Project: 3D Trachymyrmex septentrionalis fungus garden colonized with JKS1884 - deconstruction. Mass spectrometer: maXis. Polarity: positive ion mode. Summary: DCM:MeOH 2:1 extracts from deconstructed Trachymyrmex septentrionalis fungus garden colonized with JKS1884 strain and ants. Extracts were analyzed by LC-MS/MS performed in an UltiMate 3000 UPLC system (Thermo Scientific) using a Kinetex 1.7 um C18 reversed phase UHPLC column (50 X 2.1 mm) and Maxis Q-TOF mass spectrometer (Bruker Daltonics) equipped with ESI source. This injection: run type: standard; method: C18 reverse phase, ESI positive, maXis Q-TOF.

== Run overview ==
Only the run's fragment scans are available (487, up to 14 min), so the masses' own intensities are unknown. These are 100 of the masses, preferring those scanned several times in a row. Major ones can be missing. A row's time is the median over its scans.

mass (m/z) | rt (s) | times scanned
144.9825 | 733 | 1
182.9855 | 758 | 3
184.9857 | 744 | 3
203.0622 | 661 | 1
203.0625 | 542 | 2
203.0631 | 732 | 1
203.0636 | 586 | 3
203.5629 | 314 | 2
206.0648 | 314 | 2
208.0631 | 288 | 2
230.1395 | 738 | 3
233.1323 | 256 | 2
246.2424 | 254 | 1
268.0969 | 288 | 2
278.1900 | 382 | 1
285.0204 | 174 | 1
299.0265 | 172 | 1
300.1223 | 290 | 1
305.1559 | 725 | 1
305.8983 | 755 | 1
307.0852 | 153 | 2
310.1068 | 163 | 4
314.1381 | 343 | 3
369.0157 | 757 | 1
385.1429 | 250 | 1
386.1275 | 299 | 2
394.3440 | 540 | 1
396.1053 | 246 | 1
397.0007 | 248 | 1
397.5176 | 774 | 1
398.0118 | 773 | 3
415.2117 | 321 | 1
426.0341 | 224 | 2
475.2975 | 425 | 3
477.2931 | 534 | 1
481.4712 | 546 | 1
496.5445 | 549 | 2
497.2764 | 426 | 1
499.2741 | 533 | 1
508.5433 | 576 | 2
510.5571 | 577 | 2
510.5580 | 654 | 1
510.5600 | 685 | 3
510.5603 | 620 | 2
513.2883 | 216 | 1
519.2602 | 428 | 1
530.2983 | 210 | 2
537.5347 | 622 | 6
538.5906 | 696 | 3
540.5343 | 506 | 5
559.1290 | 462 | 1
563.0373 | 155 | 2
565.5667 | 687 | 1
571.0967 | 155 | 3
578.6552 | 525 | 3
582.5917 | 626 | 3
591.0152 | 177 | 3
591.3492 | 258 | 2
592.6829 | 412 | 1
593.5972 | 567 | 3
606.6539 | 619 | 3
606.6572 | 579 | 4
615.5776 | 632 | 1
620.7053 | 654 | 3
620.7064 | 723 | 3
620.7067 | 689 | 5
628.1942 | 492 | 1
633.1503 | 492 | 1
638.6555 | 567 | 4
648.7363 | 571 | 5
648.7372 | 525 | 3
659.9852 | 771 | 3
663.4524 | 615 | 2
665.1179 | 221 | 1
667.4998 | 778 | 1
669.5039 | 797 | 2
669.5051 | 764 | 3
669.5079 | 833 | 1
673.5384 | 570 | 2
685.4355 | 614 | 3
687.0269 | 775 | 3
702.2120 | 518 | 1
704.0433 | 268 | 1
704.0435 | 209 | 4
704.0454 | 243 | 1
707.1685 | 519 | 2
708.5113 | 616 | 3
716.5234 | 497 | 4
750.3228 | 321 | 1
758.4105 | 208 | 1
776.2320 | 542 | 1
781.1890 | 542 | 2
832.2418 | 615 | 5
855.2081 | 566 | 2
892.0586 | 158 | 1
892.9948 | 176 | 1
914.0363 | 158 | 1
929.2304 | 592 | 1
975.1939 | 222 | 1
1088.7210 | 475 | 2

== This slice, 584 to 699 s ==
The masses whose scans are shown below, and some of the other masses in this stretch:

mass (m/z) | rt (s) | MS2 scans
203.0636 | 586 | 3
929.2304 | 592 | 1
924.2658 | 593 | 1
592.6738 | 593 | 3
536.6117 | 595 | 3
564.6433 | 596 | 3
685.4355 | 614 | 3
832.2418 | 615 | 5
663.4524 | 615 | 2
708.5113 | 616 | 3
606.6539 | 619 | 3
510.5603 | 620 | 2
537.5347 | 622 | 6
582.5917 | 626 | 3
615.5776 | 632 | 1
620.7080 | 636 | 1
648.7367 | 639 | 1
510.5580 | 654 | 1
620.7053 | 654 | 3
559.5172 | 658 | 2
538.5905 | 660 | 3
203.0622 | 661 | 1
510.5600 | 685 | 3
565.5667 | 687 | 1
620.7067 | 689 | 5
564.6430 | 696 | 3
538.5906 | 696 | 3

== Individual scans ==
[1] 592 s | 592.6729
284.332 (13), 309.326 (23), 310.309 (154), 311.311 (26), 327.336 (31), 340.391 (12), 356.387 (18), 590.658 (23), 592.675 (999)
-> Best ion formula, uncertain: C41H86N+.

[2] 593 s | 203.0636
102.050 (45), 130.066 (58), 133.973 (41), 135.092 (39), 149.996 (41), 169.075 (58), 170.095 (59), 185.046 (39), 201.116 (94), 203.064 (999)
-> Best ion formula, uncertain: C11H11N2S+. A better scan would help confirm this.

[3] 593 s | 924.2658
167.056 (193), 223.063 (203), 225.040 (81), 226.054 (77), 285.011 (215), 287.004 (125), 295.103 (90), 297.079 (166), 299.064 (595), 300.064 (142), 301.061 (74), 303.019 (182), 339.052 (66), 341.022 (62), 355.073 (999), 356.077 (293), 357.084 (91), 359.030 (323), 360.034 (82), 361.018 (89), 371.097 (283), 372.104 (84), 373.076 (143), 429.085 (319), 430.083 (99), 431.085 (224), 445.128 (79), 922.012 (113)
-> Reads as siloxane background ion.

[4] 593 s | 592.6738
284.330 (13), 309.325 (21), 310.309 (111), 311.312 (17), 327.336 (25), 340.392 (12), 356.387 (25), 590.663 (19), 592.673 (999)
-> Best ion formula, uncertain: C41H86N+.

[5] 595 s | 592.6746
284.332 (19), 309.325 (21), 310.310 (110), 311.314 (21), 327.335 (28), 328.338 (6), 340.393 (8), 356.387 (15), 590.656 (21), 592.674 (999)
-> Best ion formula, uncertain: C41H86N+.

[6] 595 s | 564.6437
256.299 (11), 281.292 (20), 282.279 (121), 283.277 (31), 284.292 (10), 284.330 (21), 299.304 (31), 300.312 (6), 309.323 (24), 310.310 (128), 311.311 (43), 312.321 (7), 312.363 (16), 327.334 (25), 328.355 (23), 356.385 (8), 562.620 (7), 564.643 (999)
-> Best ion formula, uncertain: C39H82N+. A better scan would help confirm this.

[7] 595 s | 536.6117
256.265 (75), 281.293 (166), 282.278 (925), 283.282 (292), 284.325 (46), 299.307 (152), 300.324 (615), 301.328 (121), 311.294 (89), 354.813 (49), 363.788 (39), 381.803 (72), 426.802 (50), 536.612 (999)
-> Best ion formula, uncertain: C37H78N+. Some main peaks are unassigned, so the spectrum may be mixed.

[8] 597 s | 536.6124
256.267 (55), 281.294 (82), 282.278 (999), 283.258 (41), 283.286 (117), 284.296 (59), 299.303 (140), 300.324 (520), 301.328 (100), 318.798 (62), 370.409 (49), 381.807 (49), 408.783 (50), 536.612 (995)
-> Best ion formula, uncertain: C37H78N+. Some main peaks are unassigned, so the spectrum may be mixed.

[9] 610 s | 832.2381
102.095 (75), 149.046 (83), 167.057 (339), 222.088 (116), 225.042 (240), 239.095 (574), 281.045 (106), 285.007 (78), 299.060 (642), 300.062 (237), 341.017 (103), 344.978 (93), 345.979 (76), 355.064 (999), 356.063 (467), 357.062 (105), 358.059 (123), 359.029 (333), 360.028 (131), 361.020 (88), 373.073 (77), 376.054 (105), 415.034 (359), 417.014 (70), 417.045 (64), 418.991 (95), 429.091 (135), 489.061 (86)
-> Reads as siloxane background ion.

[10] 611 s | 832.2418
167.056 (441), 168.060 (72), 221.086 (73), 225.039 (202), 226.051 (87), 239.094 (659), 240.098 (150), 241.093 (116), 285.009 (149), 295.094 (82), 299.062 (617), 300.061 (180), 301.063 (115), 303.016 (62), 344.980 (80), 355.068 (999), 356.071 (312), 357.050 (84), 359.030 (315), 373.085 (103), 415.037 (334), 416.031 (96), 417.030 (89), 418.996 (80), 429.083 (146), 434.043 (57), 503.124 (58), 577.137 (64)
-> Reads as siloxane background ion.

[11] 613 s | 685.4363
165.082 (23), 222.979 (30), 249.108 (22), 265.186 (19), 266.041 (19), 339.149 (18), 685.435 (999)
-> The ion is C42H63NaO4P+. Another ion of the same compound would help confirm this.

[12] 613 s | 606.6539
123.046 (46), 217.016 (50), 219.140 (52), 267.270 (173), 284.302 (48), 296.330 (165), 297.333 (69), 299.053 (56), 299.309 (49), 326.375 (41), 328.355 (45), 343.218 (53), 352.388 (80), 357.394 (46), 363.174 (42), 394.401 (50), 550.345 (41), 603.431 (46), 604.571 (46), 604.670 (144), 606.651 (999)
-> Reads as siloxane background ion. A better scan would help confirm this.

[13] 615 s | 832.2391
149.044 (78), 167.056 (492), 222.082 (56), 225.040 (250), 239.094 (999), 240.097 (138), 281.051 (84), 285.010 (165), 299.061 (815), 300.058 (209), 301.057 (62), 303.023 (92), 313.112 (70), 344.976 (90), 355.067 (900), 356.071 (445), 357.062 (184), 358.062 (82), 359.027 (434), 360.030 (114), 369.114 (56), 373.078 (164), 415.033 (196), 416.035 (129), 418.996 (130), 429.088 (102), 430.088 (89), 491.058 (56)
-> Reads as siloxane background ion.

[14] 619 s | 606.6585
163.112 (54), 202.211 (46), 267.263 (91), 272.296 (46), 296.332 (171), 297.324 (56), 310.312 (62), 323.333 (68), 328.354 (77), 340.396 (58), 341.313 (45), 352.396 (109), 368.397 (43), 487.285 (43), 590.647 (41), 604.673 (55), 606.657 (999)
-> Reads as siloxane background ion. A better scan would help confirm this.

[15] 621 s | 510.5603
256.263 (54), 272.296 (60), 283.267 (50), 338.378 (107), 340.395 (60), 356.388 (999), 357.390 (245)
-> Best ion formula, uncertain: C34H72NO+. A better scan would help confirm this.
Peak assignments:
  256.263 C16H34NO+
  272.296 C17H38NO+
  338.378 C23H48N+
  340.395 C23H50N+
  356.388 C23H50NO+

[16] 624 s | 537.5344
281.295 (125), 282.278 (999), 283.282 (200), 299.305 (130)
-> [M+H]+ of C34H68N2O2; a weak lead is N-[2-(hexadecanoylamino)ethyl]hexadecanamide, CCCCCCCCCCCCCCCC(=O)NCCNC(=O)CCCCCCCCCCCCCCC or something close to it.
Peak assignments:
  281.295 C18H37N2+
  282.278 C18H36NO+
  299.305 C18H39N2O+

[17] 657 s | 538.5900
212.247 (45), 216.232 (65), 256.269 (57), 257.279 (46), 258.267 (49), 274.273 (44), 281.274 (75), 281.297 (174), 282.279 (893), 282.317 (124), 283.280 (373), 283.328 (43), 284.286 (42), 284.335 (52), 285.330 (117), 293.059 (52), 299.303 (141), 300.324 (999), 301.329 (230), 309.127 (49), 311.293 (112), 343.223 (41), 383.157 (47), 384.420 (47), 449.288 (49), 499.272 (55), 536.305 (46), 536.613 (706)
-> The ion is C36H76NO+. A better scan would help confirm this.

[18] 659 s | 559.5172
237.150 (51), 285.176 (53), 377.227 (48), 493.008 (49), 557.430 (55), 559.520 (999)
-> Best ion formula, uncertain: C36H72KO+. Another ion of the same compound would help confirm this.

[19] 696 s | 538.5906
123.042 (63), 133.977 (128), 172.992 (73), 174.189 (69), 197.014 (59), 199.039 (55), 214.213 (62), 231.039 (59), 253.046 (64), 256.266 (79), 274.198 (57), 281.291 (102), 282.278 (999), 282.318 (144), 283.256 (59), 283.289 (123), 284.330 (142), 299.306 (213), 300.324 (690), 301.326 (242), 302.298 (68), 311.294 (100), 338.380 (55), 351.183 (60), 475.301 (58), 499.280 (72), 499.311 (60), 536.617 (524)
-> The ion is C36H76NO+. A better scan would help confirm this.

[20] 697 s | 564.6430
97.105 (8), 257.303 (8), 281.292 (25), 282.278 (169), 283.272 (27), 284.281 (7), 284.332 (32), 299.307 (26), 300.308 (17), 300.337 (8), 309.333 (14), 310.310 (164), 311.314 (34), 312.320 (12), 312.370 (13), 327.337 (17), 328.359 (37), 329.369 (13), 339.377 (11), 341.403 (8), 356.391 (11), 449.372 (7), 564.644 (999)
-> The ion is C39H82N+. A better scan would help confirm this.

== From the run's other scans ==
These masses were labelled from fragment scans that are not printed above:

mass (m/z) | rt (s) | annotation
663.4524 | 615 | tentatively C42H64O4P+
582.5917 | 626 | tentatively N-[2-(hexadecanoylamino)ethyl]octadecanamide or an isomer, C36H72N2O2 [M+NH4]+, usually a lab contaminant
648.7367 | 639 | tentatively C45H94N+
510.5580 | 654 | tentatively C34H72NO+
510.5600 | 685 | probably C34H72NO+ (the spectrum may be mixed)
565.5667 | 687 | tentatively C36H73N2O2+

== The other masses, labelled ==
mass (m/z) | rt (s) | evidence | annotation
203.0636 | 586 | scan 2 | tentatively C11H11N2S+
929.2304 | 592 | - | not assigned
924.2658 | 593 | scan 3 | probably a siloxane background ion
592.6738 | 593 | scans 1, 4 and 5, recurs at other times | tentatively C41H86N+ (perhaps background, or a peak's tail)
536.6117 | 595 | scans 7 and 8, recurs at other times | tentatively C37H78N+ (the spectrum may be mixed) (perhaps background, or a peak's tail)
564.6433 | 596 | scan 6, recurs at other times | tentatively C39H82N+ (perhaps background, or a peak's tail)
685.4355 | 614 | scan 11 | probably C42H63NaO4P+
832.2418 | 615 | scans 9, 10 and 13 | probably a siloxane background ion
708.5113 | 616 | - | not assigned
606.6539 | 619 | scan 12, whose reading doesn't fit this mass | not assigned
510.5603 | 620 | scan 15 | tentatively C34H72NO+
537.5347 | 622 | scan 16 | tentatively N-[2-(hexadecanoylamino)ethyl]hexadecanamide or an isomer, C34H68N2O2 [M+H]+, usually a lab contaminant
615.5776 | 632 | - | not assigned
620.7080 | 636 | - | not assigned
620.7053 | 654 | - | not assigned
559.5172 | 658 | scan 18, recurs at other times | tentatively C36H72KO+ (perhaps background, or a peak's tail)
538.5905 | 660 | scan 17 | probably C36H76NO+
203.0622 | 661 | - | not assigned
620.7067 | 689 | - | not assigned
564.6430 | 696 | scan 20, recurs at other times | probably C39H82N+ (perhaps background, or a peak's tail)
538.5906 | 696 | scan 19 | probably C36H76NO+